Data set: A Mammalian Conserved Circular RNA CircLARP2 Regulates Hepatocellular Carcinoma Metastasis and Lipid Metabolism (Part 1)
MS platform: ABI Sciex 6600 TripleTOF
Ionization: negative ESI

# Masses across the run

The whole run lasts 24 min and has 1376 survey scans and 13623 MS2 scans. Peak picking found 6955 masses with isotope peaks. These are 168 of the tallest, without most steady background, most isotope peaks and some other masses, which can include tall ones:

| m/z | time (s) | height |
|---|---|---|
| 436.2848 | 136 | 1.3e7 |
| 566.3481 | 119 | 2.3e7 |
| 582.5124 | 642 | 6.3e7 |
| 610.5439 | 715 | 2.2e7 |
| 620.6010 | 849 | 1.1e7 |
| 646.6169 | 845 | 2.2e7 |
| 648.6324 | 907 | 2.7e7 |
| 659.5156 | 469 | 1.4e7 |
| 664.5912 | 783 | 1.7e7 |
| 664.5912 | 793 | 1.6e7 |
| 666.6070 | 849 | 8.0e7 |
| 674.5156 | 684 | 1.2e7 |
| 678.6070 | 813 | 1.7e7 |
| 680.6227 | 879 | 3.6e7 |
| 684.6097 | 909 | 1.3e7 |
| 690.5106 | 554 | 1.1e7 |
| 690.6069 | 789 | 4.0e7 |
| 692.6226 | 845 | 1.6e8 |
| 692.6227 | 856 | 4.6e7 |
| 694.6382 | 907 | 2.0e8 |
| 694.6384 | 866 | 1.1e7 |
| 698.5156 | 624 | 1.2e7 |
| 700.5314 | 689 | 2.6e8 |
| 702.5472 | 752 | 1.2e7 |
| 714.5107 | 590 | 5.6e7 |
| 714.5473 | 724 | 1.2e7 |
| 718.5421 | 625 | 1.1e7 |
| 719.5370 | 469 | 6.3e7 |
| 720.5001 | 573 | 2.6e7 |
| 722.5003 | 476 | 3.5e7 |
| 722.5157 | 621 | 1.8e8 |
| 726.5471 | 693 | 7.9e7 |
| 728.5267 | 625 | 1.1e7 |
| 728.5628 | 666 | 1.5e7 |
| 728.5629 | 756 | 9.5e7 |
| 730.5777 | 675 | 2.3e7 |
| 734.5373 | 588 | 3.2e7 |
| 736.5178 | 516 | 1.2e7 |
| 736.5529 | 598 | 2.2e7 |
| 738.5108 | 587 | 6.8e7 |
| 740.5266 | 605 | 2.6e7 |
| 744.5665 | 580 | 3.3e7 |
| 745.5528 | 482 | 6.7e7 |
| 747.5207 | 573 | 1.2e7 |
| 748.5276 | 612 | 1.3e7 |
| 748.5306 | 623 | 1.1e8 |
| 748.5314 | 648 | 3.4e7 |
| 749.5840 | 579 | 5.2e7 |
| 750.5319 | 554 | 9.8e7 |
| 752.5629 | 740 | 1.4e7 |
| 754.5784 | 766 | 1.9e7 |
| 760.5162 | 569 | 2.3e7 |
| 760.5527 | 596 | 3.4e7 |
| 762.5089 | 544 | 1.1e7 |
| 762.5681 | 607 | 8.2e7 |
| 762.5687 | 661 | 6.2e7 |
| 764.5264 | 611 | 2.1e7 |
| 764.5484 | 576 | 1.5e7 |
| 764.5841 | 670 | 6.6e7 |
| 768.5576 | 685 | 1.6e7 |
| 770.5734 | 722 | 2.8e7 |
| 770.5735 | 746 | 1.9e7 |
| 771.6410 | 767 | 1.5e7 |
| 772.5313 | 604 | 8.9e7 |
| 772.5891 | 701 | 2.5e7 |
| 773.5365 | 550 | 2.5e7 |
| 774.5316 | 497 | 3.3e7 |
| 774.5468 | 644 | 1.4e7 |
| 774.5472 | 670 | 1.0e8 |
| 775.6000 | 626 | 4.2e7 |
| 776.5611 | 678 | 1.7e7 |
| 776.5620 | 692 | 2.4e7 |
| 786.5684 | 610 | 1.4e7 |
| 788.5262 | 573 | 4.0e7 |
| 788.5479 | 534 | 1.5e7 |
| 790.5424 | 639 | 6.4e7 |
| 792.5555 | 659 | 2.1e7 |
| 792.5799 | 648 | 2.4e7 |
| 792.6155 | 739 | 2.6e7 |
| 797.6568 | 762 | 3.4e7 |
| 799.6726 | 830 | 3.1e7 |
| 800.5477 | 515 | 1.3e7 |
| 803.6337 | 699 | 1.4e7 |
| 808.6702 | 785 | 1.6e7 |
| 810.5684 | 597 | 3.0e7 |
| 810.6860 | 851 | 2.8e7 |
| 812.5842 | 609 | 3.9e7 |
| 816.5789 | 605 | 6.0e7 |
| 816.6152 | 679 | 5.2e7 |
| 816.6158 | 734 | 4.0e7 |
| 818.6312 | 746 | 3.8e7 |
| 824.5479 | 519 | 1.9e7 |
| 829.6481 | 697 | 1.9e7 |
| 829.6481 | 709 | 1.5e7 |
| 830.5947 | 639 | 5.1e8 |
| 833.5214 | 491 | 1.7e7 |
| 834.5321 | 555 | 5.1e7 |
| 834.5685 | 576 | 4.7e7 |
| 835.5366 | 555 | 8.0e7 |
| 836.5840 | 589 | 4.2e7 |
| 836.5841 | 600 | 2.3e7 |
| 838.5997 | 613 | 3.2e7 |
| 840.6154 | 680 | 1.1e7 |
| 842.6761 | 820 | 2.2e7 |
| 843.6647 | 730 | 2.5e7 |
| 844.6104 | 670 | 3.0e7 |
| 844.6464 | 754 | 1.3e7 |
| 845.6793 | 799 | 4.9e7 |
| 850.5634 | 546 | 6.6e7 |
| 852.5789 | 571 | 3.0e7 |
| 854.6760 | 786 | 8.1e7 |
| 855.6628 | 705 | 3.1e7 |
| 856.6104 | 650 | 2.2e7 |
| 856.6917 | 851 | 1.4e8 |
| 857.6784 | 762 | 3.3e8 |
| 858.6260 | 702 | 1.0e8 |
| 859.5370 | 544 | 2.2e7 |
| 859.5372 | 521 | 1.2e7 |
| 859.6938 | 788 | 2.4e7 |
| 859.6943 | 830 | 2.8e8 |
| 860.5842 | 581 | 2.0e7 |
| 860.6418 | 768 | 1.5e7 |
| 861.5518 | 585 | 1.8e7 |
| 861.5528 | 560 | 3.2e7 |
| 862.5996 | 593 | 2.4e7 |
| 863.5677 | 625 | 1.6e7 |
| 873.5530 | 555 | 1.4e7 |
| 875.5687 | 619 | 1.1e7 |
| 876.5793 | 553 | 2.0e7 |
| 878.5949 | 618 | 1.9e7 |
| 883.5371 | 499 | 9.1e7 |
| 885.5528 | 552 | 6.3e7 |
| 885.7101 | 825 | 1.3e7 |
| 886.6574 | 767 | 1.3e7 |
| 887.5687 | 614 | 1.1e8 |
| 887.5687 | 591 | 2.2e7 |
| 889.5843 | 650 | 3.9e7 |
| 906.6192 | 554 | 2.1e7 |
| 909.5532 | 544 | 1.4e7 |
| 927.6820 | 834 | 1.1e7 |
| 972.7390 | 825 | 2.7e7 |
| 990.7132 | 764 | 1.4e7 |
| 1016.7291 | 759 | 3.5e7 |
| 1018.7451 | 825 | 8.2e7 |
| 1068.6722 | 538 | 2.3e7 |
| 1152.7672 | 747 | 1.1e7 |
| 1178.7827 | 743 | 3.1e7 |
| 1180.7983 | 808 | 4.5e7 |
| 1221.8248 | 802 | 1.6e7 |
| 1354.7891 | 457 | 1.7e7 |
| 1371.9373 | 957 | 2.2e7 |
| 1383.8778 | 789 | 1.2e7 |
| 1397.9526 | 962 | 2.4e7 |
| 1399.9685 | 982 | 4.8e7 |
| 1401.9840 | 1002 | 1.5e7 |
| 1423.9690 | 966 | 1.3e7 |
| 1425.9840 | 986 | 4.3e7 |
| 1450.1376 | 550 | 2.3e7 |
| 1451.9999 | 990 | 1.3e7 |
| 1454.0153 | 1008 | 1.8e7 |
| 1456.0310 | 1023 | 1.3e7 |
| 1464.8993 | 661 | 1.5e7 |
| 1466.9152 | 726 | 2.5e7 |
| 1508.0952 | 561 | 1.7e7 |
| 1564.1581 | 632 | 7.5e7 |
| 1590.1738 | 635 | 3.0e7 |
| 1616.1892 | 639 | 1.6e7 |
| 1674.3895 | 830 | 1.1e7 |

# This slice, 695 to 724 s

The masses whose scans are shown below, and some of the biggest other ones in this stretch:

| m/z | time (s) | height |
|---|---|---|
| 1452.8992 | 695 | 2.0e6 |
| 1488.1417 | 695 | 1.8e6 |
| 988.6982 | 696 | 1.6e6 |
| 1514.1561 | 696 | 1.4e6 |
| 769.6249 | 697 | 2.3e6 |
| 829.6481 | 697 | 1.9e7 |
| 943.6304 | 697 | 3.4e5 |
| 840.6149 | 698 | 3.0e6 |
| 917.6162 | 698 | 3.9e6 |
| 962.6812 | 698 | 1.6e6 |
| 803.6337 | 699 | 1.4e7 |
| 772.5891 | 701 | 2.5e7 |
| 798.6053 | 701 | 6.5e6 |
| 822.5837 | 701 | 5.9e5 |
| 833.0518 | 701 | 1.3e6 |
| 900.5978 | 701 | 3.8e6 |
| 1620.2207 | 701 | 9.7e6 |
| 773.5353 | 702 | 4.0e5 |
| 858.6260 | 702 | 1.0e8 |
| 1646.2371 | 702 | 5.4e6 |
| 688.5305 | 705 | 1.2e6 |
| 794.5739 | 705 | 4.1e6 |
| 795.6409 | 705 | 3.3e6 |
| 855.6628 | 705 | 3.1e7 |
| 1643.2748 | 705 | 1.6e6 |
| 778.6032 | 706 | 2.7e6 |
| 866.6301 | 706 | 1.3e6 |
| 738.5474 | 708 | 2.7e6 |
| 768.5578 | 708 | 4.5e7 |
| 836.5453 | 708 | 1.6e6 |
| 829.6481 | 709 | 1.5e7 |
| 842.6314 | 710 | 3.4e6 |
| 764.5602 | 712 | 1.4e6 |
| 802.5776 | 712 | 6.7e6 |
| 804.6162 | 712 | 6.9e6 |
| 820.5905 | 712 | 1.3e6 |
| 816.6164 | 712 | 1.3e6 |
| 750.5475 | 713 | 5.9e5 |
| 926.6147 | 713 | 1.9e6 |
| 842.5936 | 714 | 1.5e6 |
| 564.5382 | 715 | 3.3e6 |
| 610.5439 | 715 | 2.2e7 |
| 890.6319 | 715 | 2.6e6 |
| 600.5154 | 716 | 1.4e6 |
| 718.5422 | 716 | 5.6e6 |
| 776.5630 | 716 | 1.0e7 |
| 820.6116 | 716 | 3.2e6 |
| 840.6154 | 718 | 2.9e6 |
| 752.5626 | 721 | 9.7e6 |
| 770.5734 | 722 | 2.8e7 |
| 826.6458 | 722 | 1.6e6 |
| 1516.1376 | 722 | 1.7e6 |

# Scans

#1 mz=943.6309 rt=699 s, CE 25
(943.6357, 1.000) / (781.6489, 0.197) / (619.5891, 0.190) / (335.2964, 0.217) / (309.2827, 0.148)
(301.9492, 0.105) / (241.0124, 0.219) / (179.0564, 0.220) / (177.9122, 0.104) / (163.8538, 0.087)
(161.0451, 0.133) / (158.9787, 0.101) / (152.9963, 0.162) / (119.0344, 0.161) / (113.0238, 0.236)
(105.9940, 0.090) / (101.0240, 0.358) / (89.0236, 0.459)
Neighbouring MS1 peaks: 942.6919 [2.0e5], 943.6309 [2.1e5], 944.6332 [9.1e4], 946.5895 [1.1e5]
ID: PI 20:1_22:2, C51H93O13P, [M-H]-; phosphatidylinositol by its class-specific fragments. Chain lengths come from the fragments; sn-positions and double-bond positions are open.
Peaks: 943.6357: precursor | 781.6489: C47H90O6P- | 335.2964: C22H39O2- | 241.0124: C6H10O8P- | 179.0564: C6H11O6- | 161.0451: C6H9O5- | 152.9963: C3H6O5P- | 119.0344: C4H7O4- | 113.0238: C5H5O3- | 101.0240: C4H5O3-

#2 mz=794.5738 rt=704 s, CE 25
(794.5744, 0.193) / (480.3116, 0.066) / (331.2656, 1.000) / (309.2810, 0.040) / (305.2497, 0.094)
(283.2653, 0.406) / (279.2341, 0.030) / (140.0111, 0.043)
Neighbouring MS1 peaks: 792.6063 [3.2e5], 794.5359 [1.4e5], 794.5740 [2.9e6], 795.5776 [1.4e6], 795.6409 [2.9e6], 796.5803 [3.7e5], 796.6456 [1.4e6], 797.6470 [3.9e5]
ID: Lipid: PE 18:0_22:4 (C45H82NO8P, [M-H]-).
Peaks: 794.5744: precursor | 480.3116: C23H47NO7P- | 331.2656: C22H35O2- | 309.2810: C20H37O2- | 305.2497: C20H33O2- | 283.2653: C18H35O2-

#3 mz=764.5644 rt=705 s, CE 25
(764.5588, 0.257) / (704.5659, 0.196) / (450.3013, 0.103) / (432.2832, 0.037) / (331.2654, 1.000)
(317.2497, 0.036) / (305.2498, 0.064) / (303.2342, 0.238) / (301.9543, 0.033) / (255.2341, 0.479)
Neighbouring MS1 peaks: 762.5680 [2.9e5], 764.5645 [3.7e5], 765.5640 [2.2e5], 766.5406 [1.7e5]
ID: Likely the lipid PC O-36:5 (C44H80NO7P, [M-H]-).
Peaks: 764.5588: precursor | 450.3013: C22H45NO6P- | 331.2654: C22H35O2- | 305.2498: C20H33O2- | 303.2342: C20H31O2- | 255.2341: C16H31O2-

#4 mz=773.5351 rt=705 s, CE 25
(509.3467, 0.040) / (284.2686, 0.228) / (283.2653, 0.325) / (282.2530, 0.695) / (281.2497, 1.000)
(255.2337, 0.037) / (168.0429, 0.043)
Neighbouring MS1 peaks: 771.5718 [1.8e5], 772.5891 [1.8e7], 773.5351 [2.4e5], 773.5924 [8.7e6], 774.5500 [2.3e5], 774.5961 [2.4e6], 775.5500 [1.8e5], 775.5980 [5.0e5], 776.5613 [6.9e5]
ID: Likely formula C42H79O10P ([M-H]-, ion C42H78O10P-). Likely class: Glycerophospholipids.
Peaks: 283.2653: C18H35O2- | 281.2497: C18H33O2-

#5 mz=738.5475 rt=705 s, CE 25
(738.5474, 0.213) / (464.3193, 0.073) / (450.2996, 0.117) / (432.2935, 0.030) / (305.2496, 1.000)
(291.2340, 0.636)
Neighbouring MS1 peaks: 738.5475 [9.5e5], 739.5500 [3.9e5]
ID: Likely formula C42H78NO7P ([M-H]-, ion C42H77NO7P-). Likely class: Glycerophospholipids.
Peaks: 738.5474: precursor | 450.2996: C22H45NO6P- | 305.2496: C20H33O2- | 291.2340: C19H31O2-

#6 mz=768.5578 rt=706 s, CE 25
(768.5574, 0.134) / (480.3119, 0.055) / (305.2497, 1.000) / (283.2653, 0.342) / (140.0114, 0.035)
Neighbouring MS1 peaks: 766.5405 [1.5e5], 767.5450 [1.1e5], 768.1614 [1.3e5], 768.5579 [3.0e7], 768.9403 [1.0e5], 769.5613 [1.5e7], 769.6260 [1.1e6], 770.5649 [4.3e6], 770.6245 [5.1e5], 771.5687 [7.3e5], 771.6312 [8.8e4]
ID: Level 3: PE 18:0_20:3 | C43H80NO8P | [M-H]-.
Peaks: 768.5574: precursor | 480.3119: C23H47NO7P- | 305.2497: C20H33O2- | 283.2653: C18H35O2-

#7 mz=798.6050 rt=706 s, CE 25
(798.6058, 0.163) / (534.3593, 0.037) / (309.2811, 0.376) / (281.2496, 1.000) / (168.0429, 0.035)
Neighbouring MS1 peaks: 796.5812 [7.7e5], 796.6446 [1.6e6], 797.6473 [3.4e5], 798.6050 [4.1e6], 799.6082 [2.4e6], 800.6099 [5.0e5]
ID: Likely formula C45H86NO8P ([M-H]-, ion C45H85NO8P-). Likely class: Glycerophospholipids.
Candidates for C45H86NO8P [M-H]-, with the chance of each: 7% CCCCCCC=CCCCCCCCCCCCC(=O)OC(COC(=O)CCCCCCCCCC=CCCCCCC)COP(=O)(O)OCCN(C)C | 5% Pe-nme2(20:1(11Z)/18:1(11Z)), CCCCCCC=CCCCCCCCCCC(=O)OC(COC(=O)CCCCCCCCCC=CCCCCCCCC)COP(=O)(O)OCCN(C)C | 88% not listed
Peaks: 798.6058: precursor | 309.2811: C20H37O2- | 281.2496: C18H33O2-

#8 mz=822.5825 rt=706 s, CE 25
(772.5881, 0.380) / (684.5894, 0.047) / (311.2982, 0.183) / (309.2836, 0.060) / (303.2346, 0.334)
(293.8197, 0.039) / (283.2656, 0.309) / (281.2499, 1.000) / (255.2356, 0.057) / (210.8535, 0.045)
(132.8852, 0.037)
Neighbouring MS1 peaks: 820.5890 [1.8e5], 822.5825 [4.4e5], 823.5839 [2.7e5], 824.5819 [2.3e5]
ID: Ion formula probably C44H86ClNO8P-. Another ion of the same compound would help confirm this.
Peaks: 303.2346: C20H31O2- | 283.2656: C18H35O2- | 281.2499: C18H33O2-

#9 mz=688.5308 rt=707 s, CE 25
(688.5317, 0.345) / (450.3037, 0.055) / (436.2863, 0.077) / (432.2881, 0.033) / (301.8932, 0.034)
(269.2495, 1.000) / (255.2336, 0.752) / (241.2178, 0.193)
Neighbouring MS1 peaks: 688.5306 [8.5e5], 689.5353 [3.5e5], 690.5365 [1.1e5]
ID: Likely formula C38H76NO7P ([M-H]-, ion C38H75NO7P-). Likely class: Glycerophospholipids.
Peaks: 688.5317: precursor | 269.2495: C17H33O2- | 255.2336: C16H31O2- | 241.2178: C15H29O2-

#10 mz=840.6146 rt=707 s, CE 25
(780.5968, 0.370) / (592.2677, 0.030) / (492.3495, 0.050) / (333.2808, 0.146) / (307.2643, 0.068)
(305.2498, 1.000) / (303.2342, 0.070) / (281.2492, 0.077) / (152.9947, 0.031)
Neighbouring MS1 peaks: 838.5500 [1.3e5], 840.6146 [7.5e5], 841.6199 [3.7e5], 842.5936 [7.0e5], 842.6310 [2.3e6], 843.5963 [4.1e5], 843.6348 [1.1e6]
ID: A weak lead: PC O-38:4, C46H86NO7P, [M+HCOO]-.
Peaks: 333.2808: C22H37O2- | 307.2643: C20H35O2- | 305.2498: C20H33O2- | 303.2342: C20H31O2- | 281.2492: C18H33O2-

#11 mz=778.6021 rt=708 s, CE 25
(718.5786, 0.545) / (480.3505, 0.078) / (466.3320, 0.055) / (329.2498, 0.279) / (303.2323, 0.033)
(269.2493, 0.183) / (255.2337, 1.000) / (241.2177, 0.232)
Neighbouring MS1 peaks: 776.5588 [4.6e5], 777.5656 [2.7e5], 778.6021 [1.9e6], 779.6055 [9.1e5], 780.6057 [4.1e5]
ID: No confident formula. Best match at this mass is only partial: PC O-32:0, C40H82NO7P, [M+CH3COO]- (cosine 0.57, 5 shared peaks). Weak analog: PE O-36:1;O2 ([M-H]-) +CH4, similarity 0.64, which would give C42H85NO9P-.

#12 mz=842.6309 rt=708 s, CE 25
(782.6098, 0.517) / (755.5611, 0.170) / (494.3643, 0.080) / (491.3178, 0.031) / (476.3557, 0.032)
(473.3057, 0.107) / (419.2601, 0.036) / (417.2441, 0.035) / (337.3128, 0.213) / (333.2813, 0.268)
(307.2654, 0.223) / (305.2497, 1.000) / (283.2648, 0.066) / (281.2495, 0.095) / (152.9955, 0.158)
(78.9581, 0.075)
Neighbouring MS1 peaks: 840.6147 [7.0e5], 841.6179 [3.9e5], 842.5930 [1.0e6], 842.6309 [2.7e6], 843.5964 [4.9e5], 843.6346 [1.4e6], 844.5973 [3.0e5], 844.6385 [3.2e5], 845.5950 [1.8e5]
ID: A weak lead: PC O-38:3, C46H88NO7P, [M+HCOO]-.
Peaks: 782.6098: C45H85NO7P- | 755.5611: C43H80O8P- | 494.3643: C25H53NO6P- | 473.3057: C25H46O6P- | 337.3128: C22H41O2- | 333.2813: C22H37O2- | 307.2654: C20H35O2- | 305.2497: C20H33O2- | 283.2648: C18H35O2- | 281.2495: C18H33O2- | 152.9955: C3H6O5P-

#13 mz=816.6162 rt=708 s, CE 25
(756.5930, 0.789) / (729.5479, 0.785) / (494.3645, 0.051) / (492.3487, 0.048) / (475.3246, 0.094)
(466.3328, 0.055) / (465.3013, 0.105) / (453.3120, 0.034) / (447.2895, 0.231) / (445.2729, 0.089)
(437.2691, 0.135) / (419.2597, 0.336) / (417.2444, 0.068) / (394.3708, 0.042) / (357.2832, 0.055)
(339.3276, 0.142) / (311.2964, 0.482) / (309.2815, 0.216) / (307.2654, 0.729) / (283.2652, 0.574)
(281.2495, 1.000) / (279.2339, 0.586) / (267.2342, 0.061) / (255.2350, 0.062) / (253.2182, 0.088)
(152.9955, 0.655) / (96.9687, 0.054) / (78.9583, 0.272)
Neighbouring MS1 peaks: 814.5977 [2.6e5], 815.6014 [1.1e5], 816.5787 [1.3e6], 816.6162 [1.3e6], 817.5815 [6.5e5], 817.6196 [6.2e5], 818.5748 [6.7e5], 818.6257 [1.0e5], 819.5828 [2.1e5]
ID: Ion formula probably C45H87NO9P-.
Peaks: 756.5930: C43H83NO7P- | 729.5479: C41H78O8P- | 494.3645: C25H53NO6P- | 492.3487: C25H51NO6P- | 466.3328: C23H49NO6P- | 465.3013: C23H46O7P- | 447.2895: C23H44O6P- | 445.2729: C23H42O6P- | 437.2691: C21H42O7P- | 419.2597: C28H35O3- | 417.2444: C28H33O3- | 394.3708: C25H48NO2- | 339.3276: C22H43O2- | 311.2964: C20H39O2- | 309.2815: C20H37O2- | 307.2654: C20H35O2- | 283.2652: C18H35O2- | 281.2495: C18H33O2- | 279.2339: C18H31O2- | 267.2342: C17H31O2- | 253.2182: C16H29O2- | 152.9955: C3H6O5P-

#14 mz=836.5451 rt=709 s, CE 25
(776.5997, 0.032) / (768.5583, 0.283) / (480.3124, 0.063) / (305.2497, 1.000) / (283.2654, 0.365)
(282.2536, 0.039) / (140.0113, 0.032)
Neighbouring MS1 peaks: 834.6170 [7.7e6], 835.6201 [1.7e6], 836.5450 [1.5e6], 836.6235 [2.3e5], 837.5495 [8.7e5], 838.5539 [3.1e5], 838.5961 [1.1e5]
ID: Appears at about the same time as scan 6, and the two masses fit one molecule, C43H80NO8P, as [M-H]- there and [M-H+HCOONa]- here. Lipid PE 38:3 (C43H80NO8P, [M-H+HCOONa]-); chains and positions are not fixed. Another ion of the same compound would help confirm this.
Peaks: 768.5583: C43H79NO8P- | 305.2497: C20H33O2- | 283.2654: C18H35O2-

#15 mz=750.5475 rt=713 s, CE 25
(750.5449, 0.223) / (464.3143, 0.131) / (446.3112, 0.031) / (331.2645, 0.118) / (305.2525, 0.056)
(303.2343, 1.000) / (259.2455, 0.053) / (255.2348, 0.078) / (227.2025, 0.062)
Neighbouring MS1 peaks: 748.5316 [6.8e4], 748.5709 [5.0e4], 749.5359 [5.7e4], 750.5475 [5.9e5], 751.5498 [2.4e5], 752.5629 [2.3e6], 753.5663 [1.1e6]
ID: Likely the lipid PE O-38:5 (C43H78NO7P, [M-H]-).
Peaks: 750.5449: precursor | 331.2645: C22H35O2- | 303.2343: C20H31O2- | 227.2025: C14H27O2-

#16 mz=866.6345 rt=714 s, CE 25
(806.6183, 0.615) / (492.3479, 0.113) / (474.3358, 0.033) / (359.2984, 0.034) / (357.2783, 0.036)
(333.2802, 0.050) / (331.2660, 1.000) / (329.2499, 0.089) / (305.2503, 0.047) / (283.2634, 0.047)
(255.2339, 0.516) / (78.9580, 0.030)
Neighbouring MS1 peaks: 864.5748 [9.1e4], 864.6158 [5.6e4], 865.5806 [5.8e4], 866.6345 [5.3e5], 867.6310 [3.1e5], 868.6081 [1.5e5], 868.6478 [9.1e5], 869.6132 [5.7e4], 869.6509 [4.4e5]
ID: A weak lead: PC O-40:5, C48H88NO7P, [M+HCOO]-.
Peaks: 492.3479: C25H51NO6P- | 333.2802: C22H37O2- | 331.2660: C22H35O2- | 329.2499: C22H33O2- | 305.2503: C20H33O2- | 255.2339: C16H31O2-

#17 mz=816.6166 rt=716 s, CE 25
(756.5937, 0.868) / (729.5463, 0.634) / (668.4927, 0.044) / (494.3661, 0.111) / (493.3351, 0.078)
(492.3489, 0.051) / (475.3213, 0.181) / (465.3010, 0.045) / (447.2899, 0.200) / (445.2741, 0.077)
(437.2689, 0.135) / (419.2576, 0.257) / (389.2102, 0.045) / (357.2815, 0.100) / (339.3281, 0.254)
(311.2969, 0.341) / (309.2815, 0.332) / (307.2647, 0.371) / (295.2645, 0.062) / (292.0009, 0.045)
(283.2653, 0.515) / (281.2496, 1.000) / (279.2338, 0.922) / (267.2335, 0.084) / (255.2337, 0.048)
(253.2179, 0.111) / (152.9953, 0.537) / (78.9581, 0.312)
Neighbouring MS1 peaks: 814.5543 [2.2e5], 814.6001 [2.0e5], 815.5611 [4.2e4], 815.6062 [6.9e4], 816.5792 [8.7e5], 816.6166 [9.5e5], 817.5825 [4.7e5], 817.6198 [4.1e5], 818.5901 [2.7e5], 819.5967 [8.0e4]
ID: A weak lead: PC O-36:2, C44H86NO7P, [M+HCOO]-.
Peaks: 756.5937: C43H83NO7P- | 729.5463: C41H78O8P- | 492.3489: C25H51NO6P- | 475.3213: C25H48O6P- | 465.3010: C23H46O7P- | 447.2899: C23H44O6P- | 445.2741: C23H42O6P- | 437.2689: C21H42O7P- | 419.2576: C21H40O6P- | 389.2102: C19H34O6P- | 357.2815: C24H37O2- | 339.3281: C22H43O2- | 311.2969: C20H39O2- | 309.2815: C20H37O2- | 307.2647: C20H35O2- | 295.2645: C19H35O2- | 283.2653: C18H35O2- | 281.2496: C18H33O2- | 279.2338: C18H31O2- | 267.2335: C17H31O2- | 255.2337: C16H31O2- | 253.2179: C16H29O2- | 152.9953: C3H6O5P-

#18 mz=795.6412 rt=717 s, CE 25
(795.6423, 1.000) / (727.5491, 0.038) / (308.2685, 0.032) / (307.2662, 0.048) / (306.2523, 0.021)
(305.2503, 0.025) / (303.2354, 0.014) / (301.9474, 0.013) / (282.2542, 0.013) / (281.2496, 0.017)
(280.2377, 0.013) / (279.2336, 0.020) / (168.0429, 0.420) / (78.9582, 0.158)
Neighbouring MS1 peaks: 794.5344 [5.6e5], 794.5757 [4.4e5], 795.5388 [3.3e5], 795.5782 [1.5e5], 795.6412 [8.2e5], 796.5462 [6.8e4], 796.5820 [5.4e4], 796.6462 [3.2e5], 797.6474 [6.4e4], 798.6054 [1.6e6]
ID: Likely the lipid SM 41:3;O2 (C46H89N2O6P, [M-H]-).
Peaks: 795.6423: precursor | 307.2662: C20H35O2- | 305.2503: C20H33O2- | 279.2336: C18H31O2- | 168.0429: C4H11NO4P-

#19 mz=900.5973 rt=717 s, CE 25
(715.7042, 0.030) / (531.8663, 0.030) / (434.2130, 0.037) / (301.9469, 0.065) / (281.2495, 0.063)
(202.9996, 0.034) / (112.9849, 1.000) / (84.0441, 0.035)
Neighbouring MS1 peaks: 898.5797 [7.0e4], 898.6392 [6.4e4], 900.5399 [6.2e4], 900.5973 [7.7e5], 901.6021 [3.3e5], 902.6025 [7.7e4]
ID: A weak lead: PC 36:1, C44H86NO8P, [M+CF3COO]-. Another ion of the same compound would help confirm this.
Peaks: 281.2495: C18H33O2-

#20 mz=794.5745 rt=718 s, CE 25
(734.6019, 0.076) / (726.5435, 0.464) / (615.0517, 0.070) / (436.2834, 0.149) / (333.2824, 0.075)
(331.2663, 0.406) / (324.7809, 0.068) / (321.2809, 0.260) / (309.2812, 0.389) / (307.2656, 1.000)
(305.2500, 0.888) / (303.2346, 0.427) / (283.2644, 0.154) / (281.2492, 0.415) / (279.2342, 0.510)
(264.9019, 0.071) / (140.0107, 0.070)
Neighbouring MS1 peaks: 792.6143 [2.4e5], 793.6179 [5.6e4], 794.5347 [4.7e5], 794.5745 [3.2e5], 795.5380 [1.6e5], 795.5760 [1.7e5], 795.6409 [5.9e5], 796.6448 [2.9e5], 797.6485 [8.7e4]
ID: Ion formula probably C45H81NO8P-. Likely class: Glycerophospholipids. The spectrum may be mixed.
Peaks: 436.2834: C21H43NO6P- | 321.2809: C21H37O2- | 309.2812: C20H37O2- | 307.2656: C20H35O2- | 305.2500: C20H33O2- | 303.2346: C20H31O2- | 283.2644: C18H35O2- | 281.2492: C18H33O2- | 279.2342: C18H31O2-

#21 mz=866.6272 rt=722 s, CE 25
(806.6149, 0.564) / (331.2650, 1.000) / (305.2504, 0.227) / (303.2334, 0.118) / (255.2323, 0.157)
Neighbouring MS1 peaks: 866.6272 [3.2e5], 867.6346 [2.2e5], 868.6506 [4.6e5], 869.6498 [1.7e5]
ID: A weak lead: PC O-40:5, C48H88NO7P, [M+HCOO]-.
Peaks: 331.2650: C22H35O2- | 305.2504: C20H33O2- | 303.2334: C20H31O2-

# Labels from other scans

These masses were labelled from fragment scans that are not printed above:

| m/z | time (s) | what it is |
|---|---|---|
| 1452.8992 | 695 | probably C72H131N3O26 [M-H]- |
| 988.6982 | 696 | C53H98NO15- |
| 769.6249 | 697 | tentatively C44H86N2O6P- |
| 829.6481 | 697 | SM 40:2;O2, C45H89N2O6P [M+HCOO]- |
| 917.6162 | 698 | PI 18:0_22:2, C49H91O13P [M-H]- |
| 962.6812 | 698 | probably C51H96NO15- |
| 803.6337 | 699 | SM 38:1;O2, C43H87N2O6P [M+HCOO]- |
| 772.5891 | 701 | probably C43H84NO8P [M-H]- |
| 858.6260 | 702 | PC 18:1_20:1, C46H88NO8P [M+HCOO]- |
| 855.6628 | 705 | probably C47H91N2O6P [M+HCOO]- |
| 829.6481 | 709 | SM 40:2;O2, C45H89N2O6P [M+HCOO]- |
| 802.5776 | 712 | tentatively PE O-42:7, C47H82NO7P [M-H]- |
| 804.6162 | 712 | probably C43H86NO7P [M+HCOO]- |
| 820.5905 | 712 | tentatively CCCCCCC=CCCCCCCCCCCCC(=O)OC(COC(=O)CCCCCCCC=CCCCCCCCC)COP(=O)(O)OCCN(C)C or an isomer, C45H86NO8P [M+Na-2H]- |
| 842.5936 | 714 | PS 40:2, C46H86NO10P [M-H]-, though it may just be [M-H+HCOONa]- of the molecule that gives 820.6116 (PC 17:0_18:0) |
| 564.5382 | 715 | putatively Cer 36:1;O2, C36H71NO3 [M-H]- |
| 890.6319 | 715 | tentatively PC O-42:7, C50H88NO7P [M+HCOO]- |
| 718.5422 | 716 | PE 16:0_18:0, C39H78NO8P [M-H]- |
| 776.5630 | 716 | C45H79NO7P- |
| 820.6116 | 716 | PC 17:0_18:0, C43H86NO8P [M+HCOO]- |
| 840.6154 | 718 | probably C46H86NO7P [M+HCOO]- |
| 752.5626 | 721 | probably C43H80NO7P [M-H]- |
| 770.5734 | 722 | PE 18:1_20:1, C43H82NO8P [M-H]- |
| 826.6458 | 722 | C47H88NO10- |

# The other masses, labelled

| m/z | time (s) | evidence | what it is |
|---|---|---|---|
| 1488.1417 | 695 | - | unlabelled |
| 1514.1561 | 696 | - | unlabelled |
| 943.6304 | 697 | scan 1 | PI 20:1_22:2, C51H93O13P [M-H]- |
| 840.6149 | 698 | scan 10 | tentatively PC O-38:4, C46H86NO7P [M+HCOO]- |
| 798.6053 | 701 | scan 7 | probably C45H86NO8P [M-H]- |
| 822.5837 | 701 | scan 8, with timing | probably [M+Cl]- of the molecule that gives 900.5978 (tentatively PC 36:1) |
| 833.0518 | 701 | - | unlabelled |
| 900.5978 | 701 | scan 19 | tentatively PC 36:1, C44H86NO8P [M+CF3COO]- |
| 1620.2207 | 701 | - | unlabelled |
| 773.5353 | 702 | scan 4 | probably C42H79O10P [M-H]- |
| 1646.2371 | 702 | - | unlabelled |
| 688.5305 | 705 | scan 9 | probably C38H76NO7P [M-H]- |
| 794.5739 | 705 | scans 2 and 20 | PE 18:0_22:4, C45H82NO8P [M-H]- |
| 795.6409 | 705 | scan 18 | likely SM 41:3;O2, C46H89N2O6P [M-H]- |
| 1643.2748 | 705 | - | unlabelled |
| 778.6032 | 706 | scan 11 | unlabelled |
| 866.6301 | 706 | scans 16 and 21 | tentatively PC O-40:5, C48H88NO7P [M+HCOO]- |
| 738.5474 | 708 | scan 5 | probably C42H78NO7P [M-H]- |
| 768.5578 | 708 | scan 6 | PE 18:0_20:3, C43H80NO8P [M-H]- |
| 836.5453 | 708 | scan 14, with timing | probably [M-H+HCOONa]- of the molecule that gives 768.5578 (PE 18:0_20:3) |
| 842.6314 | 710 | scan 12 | tentatively PC O-38:3, C46H88NO7P [M+HCOO]- |
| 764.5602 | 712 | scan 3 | likely PC O-36:5, C44H80NO7P [M-H]- |
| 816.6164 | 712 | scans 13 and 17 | tentatively PC O-36:2, C44H86NO7P [M+HCOO]- |
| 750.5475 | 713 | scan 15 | likely PE O-38:5, C43H78NO7P [M-H]- |
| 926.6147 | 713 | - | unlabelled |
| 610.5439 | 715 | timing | probably [M+HCOO]- of the molecule that gives 564.5382 (putatively Cer 36:1;O2) |
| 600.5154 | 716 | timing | probably [M+Cl]- of the molecule that gives 564.5382 (putatively Cer 36:1;O2) |
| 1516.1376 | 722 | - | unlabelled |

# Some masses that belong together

- At 701 s, 2 masses probably come from one molecule, tentatively PC 36:1 (C44H86NO8P): 900.5978 [M+CF3COO]- and 822.5837 [M+Cl]-.
- At 708 s, 2 masses probably come from one molecule, PE 18:0_20:3 (C43H80NO8P): 768.5578 [M-H]- and 836.5453 [M-H+HCOONa]-.
- At 715 s, 3 masses probably come from one molecule, putatively Cer 36:1;O2 (C36H71NO3): 564.5382 [M-H]-, 610.5439 [M+HCOO]- and 600.5154 [M+Cl]-.